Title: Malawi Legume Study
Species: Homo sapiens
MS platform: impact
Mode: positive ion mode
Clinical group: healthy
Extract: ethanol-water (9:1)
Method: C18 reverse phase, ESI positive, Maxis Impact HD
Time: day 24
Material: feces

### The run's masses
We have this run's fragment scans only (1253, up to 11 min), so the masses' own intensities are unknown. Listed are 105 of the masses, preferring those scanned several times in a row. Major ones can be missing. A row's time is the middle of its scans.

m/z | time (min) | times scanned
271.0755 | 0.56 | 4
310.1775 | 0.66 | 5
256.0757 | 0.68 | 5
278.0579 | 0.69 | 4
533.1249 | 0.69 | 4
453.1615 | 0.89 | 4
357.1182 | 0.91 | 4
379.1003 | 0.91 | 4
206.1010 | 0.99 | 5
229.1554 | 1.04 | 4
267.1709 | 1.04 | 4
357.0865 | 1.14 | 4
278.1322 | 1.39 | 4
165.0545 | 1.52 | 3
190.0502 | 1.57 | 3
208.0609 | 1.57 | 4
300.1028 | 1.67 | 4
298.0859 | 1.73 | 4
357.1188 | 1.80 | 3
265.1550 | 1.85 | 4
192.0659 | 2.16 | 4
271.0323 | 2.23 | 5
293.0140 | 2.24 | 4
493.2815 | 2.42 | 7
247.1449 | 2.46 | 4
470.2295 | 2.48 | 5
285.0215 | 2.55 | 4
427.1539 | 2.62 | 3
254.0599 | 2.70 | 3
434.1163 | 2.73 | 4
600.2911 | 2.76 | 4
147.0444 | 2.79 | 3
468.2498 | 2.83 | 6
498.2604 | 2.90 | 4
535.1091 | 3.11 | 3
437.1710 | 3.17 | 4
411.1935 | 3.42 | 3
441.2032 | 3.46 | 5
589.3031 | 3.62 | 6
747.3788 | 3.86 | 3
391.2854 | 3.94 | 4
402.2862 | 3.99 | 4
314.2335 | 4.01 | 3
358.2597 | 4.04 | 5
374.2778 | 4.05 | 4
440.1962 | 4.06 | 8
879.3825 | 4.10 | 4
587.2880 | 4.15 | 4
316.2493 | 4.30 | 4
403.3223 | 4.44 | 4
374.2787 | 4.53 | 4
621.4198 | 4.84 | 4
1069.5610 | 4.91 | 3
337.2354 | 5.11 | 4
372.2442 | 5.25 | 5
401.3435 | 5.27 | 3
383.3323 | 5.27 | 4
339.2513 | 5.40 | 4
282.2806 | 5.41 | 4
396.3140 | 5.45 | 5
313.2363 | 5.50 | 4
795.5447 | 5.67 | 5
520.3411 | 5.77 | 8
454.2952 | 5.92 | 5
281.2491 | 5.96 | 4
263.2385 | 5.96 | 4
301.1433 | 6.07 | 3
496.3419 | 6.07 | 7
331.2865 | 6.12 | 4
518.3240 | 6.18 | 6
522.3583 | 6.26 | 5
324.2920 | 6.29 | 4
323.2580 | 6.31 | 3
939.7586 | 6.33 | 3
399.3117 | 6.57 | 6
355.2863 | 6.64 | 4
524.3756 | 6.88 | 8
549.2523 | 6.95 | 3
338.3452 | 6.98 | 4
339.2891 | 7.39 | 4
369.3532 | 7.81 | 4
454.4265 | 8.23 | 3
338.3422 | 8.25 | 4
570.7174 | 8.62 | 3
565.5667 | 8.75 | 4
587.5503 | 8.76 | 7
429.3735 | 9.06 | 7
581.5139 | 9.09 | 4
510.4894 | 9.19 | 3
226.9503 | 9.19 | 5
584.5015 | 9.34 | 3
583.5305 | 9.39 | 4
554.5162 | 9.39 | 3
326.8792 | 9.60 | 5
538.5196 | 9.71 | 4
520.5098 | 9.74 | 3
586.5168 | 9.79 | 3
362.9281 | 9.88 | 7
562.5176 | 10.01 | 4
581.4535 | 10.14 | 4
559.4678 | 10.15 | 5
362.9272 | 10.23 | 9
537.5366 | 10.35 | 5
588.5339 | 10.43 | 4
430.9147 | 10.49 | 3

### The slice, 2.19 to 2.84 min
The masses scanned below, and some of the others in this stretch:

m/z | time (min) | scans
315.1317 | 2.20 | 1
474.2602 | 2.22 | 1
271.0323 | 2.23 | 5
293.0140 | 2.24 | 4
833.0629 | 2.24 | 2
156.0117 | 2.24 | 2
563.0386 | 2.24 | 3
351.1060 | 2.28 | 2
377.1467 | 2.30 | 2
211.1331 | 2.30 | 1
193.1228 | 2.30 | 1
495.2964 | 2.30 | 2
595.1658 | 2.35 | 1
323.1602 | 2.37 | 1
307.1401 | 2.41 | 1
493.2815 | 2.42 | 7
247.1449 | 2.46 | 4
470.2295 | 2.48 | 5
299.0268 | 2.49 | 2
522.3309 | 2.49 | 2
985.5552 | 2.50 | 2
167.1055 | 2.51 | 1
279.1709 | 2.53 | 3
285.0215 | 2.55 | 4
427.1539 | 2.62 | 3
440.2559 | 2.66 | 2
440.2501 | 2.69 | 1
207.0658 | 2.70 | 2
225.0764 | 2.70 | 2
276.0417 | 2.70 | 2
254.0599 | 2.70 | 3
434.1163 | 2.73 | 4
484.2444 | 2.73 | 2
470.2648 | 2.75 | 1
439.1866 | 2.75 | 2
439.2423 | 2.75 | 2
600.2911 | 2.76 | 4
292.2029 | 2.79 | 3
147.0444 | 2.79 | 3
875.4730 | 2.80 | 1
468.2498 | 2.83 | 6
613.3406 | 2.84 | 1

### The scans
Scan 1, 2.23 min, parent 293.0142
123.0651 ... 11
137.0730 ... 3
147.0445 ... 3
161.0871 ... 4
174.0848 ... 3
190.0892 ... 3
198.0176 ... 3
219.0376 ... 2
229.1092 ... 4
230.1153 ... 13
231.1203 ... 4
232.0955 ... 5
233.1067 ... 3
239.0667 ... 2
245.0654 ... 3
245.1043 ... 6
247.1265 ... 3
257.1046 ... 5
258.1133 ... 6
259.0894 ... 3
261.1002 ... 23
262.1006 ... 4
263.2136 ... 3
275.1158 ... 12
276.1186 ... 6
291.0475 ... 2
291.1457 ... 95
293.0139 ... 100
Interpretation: Best ion formula, uncertain: C9H10N4NaO2S2+. This scan alone may not settle the call. Some main peaks are unassigned, so the spectrum may be mixed.

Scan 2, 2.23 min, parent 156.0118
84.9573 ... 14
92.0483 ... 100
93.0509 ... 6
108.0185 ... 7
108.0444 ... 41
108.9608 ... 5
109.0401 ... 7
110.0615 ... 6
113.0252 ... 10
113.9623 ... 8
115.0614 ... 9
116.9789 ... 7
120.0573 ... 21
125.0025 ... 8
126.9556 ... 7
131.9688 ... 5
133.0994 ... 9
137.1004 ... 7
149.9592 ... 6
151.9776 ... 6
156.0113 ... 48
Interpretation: Likely Sulfanilic acid, Nc1ccc(S(=O)(=O)O)cc1 (C6H7NO3S, [M+H-H2O]+). This scan alone may not settle the call. Estimated probability 0.72.
Ranked candidates for C6H7NO3S [M+H-H2O]+: Sulfanilic acid, Nc1ccc(S(=O)(=O)O)cc1 (0.72); Aniline-2-sulfonic acid, Nc1ccccc1S(=O)(=O)O (0.03); not listed (0.25)
Fragment ions: m/z 156.0113 C6H6NO2S+ precursor; m/z 108.0444 C6H6NO+ (OS lost); m/z 92.0483 C6H6N+ from *c1ccc(N)cc1

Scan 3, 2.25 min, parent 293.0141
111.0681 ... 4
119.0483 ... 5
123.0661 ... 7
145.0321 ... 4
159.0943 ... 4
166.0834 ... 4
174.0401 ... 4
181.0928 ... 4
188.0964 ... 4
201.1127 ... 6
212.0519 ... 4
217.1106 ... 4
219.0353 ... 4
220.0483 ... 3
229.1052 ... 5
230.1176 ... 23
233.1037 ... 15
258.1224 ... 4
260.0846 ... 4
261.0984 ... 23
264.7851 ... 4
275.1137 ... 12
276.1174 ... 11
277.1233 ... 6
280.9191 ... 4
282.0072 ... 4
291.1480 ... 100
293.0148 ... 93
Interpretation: Best ion formula, uncertain: C9H10N4NaO2S2+. This scan alone may not settle the call. Some main peaks are unassigned, so the spectrum may be mixed.

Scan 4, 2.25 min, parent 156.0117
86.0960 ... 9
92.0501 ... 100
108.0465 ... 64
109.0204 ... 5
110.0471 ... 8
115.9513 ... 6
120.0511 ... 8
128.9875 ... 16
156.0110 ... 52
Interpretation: Likely Sulfanilic acid, Nc1ccc(S(=O)(=O)O)cc1 (C6H7NO3S, [M+H-H2O]+). This scan alone may not settle the call. Estimated probability 0.80.
Ranked candidates for C6H7NO3S [M+H-H2O]+: Sulfanilic acid, Nc1ccc(S(=O)(=O)O)cc1 (0.80); not listed (0.20)
Fragment ions: m/z 156.0110 C6H6NO2S+ precursor; m/z 92.0501 C6H6N+ from *c1ccc(N)cc1

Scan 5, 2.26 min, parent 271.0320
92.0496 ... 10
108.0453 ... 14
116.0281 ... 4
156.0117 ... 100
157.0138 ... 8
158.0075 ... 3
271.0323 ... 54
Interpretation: Level 2: sulfamethizole | C9H10N4O2S2 | [M+H]+ | Cc1nnc(NS(=O)(=O)c2ccc(N)cc2)s1.
Fragment ions: m/z 271.0323 C9H11N4O2S2+ precursor; m/z 156.0117 C6H6NO2S+ from *S(=O)(=O)c1ccc(N)cc1; m/z 116.0281 C3H6N3S+ (C6H5NO2S lost); m/z 108.0453 C6H6NO+ (C3H5N3OS2 lost); m/z 92.0496 C6H6N+ from *c1ccc(N)cc1

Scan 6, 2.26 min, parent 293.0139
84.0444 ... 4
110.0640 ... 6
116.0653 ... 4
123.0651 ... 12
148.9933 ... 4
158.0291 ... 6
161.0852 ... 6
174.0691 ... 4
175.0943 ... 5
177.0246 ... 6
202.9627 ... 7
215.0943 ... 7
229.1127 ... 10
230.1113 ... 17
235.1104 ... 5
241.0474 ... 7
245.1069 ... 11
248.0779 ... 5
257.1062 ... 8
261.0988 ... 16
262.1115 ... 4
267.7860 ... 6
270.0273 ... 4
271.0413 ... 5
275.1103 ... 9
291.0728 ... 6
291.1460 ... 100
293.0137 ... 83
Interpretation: Appears at about the same time as scan 5, and the two masses fit one molecule, C9H10N4O2S2, as [M+H]+ there and [M+Na]+ here. So this ion is probably C9H10N4NaO2S2+.

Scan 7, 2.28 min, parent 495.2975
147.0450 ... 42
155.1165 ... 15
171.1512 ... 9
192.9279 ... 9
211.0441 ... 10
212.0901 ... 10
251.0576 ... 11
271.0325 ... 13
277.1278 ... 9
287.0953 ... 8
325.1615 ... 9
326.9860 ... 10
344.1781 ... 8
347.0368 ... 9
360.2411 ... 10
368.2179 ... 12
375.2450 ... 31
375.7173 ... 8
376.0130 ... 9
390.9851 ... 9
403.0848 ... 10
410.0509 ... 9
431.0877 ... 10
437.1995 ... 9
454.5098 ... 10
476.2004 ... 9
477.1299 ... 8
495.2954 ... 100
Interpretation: The ion is C28H39N4O4+. This scan alone may not settle the call.

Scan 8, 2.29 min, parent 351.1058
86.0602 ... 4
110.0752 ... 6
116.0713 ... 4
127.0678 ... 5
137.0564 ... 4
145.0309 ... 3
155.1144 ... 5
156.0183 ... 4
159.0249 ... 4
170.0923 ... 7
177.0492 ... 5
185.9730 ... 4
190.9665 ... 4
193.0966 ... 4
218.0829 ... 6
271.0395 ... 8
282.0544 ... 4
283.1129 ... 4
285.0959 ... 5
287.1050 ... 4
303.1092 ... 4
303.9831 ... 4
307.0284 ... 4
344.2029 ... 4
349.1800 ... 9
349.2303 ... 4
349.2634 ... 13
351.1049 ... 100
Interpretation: By mass alone: 116.0713 C5H10NO2+, 86.0602 C4H8NO+.

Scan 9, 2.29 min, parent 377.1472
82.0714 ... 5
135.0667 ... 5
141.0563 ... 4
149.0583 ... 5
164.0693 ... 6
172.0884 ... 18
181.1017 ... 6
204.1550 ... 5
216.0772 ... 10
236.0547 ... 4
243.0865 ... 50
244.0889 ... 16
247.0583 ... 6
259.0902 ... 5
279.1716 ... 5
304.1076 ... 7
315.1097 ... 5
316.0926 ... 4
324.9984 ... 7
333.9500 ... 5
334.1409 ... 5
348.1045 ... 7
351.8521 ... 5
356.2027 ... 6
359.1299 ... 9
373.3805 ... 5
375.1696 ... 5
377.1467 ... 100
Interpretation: [M+H]+ of C17H20N4O6; best candidate, uncertain: Riboflavin, Cc1cc2nc3c(=O)[nH]c(=O)nc-3n(CC(O)C(O)C(O)CO)c2cc1C. Estimated probability 0.58. Class: Pteridines and derivatives.
Ranked candidates for C17H20N4O6 [M+H]+: Riboflavin, Cc1cc2nc3c(=O)[nH]c(=O)nc-3n(CC(O)C(O)C(O)CO)c2cc1C (0.58); Cc1ccc2c(nc3c(=O)[nH]c(=O)nc-3n2CC(O)C(O)C(O)CO)c1C (0.07); Cc1cc2nc3[nH]c(=O)n(CC(O)C(O)C(O)CO)c(=O)c3nc2cc1C (0.03); not listed (0.32)
Fragment ions: m/z 377.1467 C17H21N4O6+ precursor; m/z 334.1409 C16H20N3O5+ (HNCO lost); m/z 316.0926 C15H14N3O5+ (C2H7NO lost); m/z 315.1097 C15H15N4O4+ (C2H6O2 lost); m/z 247.0583 C13H11O5+ (C4H10N4O lost); m/z 216.0772 C11H10N3O2+ (C6H11NO4 lost); m/z 181.1017 C14H13+ (C3H8N4O6 lost); m/z 172.0884 C10H10N3+; m/z 141.0563 C7H9O3+

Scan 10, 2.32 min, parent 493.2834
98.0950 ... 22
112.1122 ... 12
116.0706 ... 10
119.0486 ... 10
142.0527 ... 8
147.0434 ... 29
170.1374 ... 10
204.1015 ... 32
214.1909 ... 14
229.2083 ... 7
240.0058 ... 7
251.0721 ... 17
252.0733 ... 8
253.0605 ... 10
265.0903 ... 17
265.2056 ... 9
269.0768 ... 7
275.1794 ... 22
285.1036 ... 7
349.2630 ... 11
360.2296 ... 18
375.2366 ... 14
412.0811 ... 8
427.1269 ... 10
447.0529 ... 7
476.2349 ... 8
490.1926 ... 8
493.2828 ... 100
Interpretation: C28H37N4O4+; most likely C28H36N4O4 as [M+H]+. No structure assigned. This scan alone may not settle the call. Estimated probability 0.86.
Ranked candidates for C28H36N4O4 [M+H]+: O=C1C2c3cc(ccc3OC2c2ccc(O)cc2)C2CC(O)=NCCCN1CCCCNCCCN2 (0.22); O=C1CC2NCCCNCCCCN(CCCN1)C(=O)C=Cc1ccc(O)c(c1)Oc1ccc2cc1 (0.12); O=C1CC2NCCCNCCCCN(CCCN1)C(=O)C1c3c(cccc32)OC1c1ccc(O)cc1 (0.12); not listed (0.54)
Fragment ions: m/z 493.2828 C28H37N4O4+ precursor; m/z 275.1794 C21H23+; m/z 265.2056 C14H25N4O+; m/z 253.0605 C14H9N2O3+; m/z 251.0721 C16H11O3+; m/z 214.1909 C11H24N3O+; m/z 204.1015 C12H14NO2+; m/z 147.0434 C9H7O2+; m/z 119.0486 C8H7O+; m/z 116.0706 C5H10NO2+; m/z 112.1122 C7H14N+; m/z 98.0950 C6H12N+

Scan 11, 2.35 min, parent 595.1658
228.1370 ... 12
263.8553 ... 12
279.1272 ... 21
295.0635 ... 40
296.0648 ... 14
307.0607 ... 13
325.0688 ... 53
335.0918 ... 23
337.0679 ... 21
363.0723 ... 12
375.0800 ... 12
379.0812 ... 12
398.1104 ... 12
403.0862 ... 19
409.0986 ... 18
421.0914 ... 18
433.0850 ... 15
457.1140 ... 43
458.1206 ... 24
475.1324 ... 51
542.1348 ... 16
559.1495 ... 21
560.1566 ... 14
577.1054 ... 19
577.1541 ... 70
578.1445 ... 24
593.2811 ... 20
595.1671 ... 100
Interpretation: The ion is C27H31O15+. Estimated probability 0.99.
Fragment ions: m/z 595.1671 C27H31O15+ precursor; m/z 577.1541 C27H29O14+ (H2O lost); m/z 559.1495 C27H27O13+ (2 H2O lost); m/z 457.1140 C23H21O10+ (C4H10O5 lost); m/z 409.0986 C15H21O13+ (C12H10O2 lost); m/z 403.0862 C16H19O12+ (C11H12O3 lost); m/z 375.0800 C11H19O14+; m/z 363.0723 C17H15O9+; m/z 335.0918 C20H15O5+; m/z 307.0607 C18H11O5+; m/z 295.0635 C17H11O5+

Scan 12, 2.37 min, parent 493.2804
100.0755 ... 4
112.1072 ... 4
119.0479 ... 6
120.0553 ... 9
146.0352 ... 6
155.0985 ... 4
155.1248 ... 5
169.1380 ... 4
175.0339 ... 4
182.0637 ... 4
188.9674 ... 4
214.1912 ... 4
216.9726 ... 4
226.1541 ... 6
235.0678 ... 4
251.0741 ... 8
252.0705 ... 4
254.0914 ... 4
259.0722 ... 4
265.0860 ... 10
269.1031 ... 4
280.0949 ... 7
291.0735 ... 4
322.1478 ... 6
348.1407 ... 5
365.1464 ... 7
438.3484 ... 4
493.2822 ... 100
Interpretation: C28H37N4O4+; most likely C28H36N4O4 as [M+H]+. No structure assigned. This scan alone may not settle the call. Estimated probability 0.87.
Ranked candidates for C28H36N4O4 [M+H]+: O=C1C2c3cc(ccc3OC2c2ccc(O)cc2)C2CC(O)=NCCCN1CCCCNCCCN2 (0.22); O=C1CC2NCCCNCCCCN(CCCN1)C(=O)C=Cc1ccc(O)c(c1)Oc1ccc2cc1 (0.12); O=C1CC2NCCCNCCCCN(CCCN1)C(=O)C1c3c(cccc32)OC1c1ccc(O)cc1 (0.12); not listed (0.54)
Fragment ions: m/z 493.2822 C28H37N4O4+ precursor; m/z 322.1478 C20H20NO3+ (C8H17N3O lost); m/z 280.0949 C17H14NO3+; m/z 269.1031 C14H13N4O2+; m/z 265.0860 C17H13O3+; m/z 259.0722 C13H11N2O4+; m/z 254.0914 C14H12N3O2+; m/z 226.1541 C11H20N3O2+; m/z 214.1912 C11H24N3O+; m/z 146.0352 C7H4N3O+; m/z 120.0553 C6H6N3+; m/z 100.0755 C5H10NO+

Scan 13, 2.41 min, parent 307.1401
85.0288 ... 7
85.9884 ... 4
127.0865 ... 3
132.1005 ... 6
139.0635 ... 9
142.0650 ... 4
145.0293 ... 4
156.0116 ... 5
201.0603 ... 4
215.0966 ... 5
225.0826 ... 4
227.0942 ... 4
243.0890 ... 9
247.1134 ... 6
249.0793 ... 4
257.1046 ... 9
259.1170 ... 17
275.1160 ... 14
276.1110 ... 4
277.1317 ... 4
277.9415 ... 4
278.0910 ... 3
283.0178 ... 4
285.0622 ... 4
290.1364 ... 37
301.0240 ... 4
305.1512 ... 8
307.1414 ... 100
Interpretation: Candidate ion formulas, none certain: C14H19N4O4+ 0.35. Neutral losses: CH4O to 275.1160.

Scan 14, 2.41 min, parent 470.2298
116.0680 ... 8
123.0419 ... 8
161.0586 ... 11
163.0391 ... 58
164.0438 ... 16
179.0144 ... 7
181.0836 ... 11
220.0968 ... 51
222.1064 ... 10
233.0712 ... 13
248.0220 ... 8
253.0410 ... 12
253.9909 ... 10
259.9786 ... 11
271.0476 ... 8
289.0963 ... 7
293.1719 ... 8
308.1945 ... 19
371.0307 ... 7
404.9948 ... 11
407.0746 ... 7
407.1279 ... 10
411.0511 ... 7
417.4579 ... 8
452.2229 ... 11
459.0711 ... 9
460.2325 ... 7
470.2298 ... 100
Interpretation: Best ion formula, uncertain: C25H32N3O6+. Estimated probability 0.59.
Ranked candidates for C25H31N3O6 [M+H]+: NCCCCN(CCCNC(=O)C=Cc1ccc(O)c(O)c1)C(=O)C=Cc1ccc(O)c(O)c1 (0.08); Di-caffeoyl-spermidine, O=C(C=Cc1ccc(O)c(O)c1)NCCCCNCCCNC(=O)C=Cc1ccc(O)c(O)c1 (0.06); not listed (0.86)
Fragment ions: m/z 470.2298 C25H32N3O6+ precursor; m/z 452.2229 C25H30N3O5+ (H2O lost); m/z 293.1719 C12H25N2O6+ (C13H7N lost); m/z 233.0712 C15H9N2O+; m/z 220.0968 C12H14NO3+; m/z 181.0836 C5H13N2O5+; m/z 163.0391 C9H7O3+; m/z 123.0419 C2H7N2O4+

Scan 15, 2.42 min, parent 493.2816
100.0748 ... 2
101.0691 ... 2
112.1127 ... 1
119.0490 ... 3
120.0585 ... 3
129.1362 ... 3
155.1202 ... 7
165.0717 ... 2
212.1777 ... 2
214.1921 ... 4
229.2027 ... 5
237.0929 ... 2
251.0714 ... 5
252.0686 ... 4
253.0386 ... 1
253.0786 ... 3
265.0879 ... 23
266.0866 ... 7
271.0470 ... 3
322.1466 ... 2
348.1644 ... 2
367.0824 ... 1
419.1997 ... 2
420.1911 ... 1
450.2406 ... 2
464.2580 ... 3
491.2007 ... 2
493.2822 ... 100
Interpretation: C28H37N4O4+; most likely C28H36N4O4 as [M+H]+. No structure assigned. Estimated probability 0.89.
Ranked candidates for C28H36N4O4 [M+H]+: O=C1C2c3cc(ccc3OC2c2ccc(O)cc2)C2CC(O)=NCCCN1CCCCNCCCN2 (0.27); O=C1CC2NCCCNCCCCN(CCCN1)C(=O)C=Cc1ccc(O)c(c1)Oc1ccc2cc1 (0.15); O=C1CC2NCCCNCCCCN(CCCN1)C(=O)C1c3c(cccc32)OC1c1ccc(O)cc1 (0.14); not listed (0.44)
Fragment ions: m/z 493.2822 C28H37N4O4+ precursor; m/z 464.2580 C27H34N3O4+ (CH3N lost); m/z 450.2406 C26H32N3O4+ (C2H5N lost); m/z 420.1911 C24H26N3O4+ (C4H11N lost); m/z 419.1997 C25H27N2O4+ (C3H10N2 lost); m/z 322.1466 C20H20NO3+ (C8H17N3O lost); m/z 271.0470 C12H7N4O4+; m/z 265.0879 C17H13O3+; m/z 251.0714 C16H11O3+; m/z 237.0929 C16H13O2+; m/z 229.2027 C11H25N4O+; m/z 214.1921 C11H24N3O+; m/z 165.0717 C13H9+; m/z 119.0490 C8H7O+; m/z 112.1127 C7H14N+

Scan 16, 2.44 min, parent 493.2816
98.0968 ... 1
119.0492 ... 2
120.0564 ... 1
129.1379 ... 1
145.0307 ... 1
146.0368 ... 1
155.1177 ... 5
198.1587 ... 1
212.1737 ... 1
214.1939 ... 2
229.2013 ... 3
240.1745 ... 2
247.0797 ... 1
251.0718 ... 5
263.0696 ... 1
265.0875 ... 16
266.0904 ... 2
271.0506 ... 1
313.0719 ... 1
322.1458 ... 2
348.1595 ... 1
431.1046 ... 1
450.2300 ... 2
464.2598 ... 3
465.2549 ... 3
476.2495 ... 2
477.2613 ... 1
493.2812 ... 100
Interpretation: C28H37N4O4+; most likely C28H36N4O4 as [M+H]+. No structure assigned. Estimated probability 0.90.
Ranked candidates for C28H36N4O4 [M+H]+: O=C1C2c3cc(ccc3OC2c2ccc(O)cc2)C2CC(O)=NCCCN1CCCCNCCCN2 (0.27); O=C1CC2NCCCNCCCCN(CCCN1)C(=O)C=Cc1ccc(O)c(c1)Oc1ccc2cc1 (0.15); O=C1CC2NCCCNCCCCN(CCCN1)C(=O)C1c3c(cccc32)OC1c1ccc(O)cc1 (0.14); not listed (0.44)
Fragment ions: m/z 493.2812 C28H37N4O4+ precursor; m/z 465.2549 C26H33N4O4+ (C2H4 lost); m/z 464.2598 C27H34N3O4+ (CH3N lost); m/z 348.1595 C22H22NO3+ (C6H15N3O lost); m/z 322.1458 C20H20NO3+ (C8H17N3O lost); m/z 265.0875 C17H13O3+; m/z 263.0696 C17H11O3+; m/z 251.0718 C16H11O3+; m/z 240.1745 C17H22N+; m/z 229.2013 C11H25N4O+; m/z 198.1587 C10H20N3O+; m/z 155.1177 C8H15N2O+; m/z 129.1379 C7H17N2+; m/z 120.0564 C6H6N3+; m/z 119.0492 C8H7O+; m/z 98.0968 C6H12N+

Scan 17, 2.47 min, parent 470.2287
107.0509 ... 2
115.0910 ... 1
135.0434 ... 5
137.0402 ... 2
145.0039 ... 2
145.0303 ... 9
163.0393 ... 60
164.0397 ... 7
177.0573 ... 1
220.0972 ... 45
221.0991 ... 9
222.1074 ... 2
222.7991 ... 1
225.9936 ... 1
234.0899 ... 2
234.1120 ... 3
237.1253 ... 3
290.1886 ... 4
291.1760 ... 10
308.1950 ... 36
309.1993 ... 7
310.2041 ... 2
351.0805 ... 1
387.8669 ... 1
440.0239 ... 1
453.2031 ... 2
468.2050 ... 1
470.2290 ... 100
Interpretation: Tentative: Di-caffeoyl-spermidine (C25H31N3O6, [M+H]+), O=C(C=Cc1ccc(O)c(O)c1)NCCCCNCCCNC(=O)C=Cc1ccc(O)c(O)c1, or a close isomer.
Fragment ions: m/z 470.2290 C25H32N3O6+ precursor; m/z 291.1760 C21H23O+ (C4H9N3O5 lost); m/z 234.1120 C13H16NO3+; m/z 220.0972 C12H14NO3+; m/z 163.0393 C9H7O3+

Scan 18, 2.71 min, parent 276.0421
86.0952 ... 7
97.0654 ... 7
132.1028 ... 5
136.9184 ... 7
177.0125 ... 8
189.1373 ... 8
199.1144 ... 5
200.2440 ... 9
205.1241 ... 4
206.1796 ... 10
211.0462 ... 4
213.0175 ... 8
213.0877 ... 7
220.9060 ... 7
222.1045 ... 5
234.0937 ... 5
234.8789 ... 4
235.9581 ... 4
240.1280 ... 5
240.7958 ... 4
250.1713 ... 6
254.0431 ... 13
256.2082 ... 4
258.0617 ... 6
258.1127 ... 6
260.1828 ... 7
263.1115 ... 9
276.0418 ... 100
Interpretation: The ion is C10H11N3NaO3S+. Another ion of the same compound would help confirm this.

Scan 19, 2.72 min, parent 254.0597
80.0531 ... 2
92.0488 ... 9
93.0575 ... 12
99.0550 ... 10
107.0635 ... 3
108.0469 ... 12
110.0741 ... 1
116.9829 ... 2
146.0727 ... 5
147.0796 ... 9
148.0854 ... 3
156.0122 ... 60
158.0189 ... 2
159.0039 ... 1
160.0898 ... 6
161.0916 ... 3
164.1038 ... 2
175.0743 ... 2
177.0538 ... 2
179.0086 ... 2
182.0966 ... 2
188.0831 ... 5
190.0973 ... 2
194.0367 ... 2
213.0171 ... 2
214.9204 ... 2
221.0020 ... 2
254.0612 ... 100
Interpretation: C10H12N3O3S+; most likely C10H11N3O3S as [M+H]+. No structure assigned. Estimated probability 0.96.
Fragment ions: m/z 254.0612 C10H12N3O3S+ precursor; m/z 188.0831 C10H10N3O+ (H2O2S lost); m/z 156.0122 C6H6NO2S+ (C4H6N2O lost); m/z 146.0727 C8H8N3+ (C2H4O3S lost); m/z 99.0550 C4H7N2O+ (C6H5NO2S lost); m/z 92.0488 C6H6N+ (C4H6N2O3S lost)

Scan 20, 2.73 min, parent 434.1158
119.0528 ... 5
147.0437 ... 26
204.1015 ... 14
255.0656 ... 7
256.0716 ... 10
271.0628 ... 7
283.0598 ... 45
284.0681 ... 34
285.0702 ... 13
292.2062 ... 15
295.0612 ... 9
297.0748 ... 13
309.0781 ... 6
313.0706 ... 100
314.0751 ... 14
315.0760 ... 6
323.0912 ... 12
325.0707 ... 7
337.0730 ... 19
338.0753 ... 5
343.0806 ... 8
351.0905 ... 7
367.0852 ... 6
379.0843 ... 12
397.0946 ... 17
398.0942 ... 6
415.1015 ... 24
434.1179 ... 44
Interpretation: Reads as metal adduct ion. Estimated probability 0.51.

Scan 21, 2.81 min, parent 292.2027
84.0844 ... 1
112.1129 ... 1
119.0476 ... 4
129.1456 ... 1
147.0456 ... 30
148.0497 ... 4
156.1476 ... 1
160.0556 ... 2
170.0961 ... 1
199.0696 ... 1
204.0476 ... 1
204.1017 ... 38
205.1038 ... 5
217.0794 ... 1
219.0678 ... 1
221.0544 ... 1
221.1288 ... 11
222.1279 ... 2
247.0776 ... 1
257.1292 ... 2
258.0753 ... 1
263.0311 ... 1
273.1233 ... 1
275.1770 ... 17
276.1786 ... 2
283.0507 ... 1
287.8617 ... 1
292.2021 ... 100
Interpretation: The ion is C16H26N3O2+. Possibly formed in the source. Estimated probability 1.00.
Fragment ions: m/z 292.2021 C16H26N3O2+ precursor; m/z 275.1770 C16H23N2O2+ (NH3 lost); m/z 221.1288 C12H17N2O2+ (C4H9N lost); m/z 204.1017 C12H14NO2+ (C4H12N2 lost); m/z 147.0456 C9H7O2+ (C7H19N3 lost)

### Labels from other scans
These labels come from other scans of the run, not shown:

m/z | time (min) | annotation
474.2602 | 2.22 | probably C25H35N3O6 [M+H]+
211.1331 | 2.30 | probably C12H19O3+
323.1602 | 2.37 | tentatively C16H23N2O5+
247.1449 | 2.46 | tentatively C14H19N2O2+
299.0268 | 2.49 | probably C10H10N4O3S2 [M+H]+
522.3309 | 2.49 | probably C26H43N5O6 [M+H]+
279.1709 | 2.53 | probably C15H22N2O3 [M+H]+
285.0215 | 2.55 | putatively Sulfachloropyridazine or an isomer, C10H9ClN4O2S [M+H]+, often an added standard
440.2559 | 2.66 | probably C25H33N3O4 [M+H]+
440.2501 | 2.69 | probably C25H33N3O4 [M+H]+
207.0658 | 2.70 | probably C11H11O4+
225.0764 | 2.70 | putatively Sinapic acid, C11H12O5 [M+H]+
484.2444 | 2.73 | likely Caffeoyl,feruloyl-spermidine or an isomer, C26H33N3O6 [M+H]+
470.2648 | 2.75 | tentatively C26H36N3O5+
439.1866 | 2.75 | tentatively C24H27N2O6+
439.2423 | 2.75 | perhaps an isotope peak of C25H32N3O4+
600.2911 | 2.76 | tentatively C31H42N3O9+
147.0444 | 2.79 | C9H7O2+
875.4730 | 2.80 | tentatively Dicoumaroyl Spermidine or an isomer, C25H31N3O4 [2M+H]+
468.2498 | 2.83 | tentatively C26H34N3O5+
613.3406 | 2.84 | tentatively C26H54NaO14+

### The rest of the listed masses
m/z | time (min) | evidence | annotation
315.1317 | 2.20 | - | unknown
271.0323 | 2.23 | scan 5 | putatively sulfamethizole, C9H10N4O2S2 [M+H]+, often an added standard
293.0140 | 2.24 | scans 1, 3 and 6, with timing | probably [M+Na]+ of the molecule that gives 271.0323 (putatively sulfamethizole), often an added standard
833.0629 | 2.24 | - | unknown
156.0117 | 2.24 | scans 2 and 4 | likely Sulfanilic acid, C6H7NO3S [M+H-H2O]+, usually a lab contaminant
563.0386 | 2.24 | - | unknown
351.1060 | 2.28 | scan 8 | unknown
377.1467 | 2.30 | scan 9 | tentatively Riboflavin, C17H20N4O6 [M+H]+
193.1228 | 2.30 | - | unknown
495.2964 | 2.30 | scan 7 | probably C28H39N4O4+
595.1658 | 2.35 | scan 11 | C27H31O15+
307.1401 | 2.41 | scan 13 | unknown
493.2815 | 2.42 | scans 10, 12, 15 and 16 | probably C28H36N4O4 [M+H]+
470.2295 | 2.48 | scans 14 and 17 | tentatively Di-caffeoyl-spermidine or an isomer, C25H31N3O6 [M+H]+
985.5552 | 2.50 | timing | probably [2M+H]+ of the molecule that gives 493.2815 (C28H36N4O4)
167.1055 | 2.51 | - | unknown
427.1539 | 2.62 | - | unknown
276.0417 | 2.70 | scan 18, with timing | probably [M+Na]+ of the molecule that gives 254.0599 (C10H11N3O3S)
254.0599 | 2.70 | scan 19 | probably C10H11N3O3S [M+H]+
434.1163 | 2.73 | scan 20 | probably a metal adduct ion
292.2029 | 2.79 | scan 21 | C16H26N3O2+

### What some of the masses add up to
- At 2.23 min, 2 masses probably come from one molecule, putatively sulfamethizole (C9H10N4O2S2), often an added standard: 271.0323 [M+H]+ and 293.0140 [M+Na]+.
- At 2.42 min, 2 masses probably come from one molecule, C28H36N4O4: 493.2815 [M+H]+ and 985.5552 [2M+H]+.
- At 2.70 min, 2 masses probably come from one molecule, C10H11N3O3S: 254.0599 [M+H]+ and 276.0417 [M+Na]+.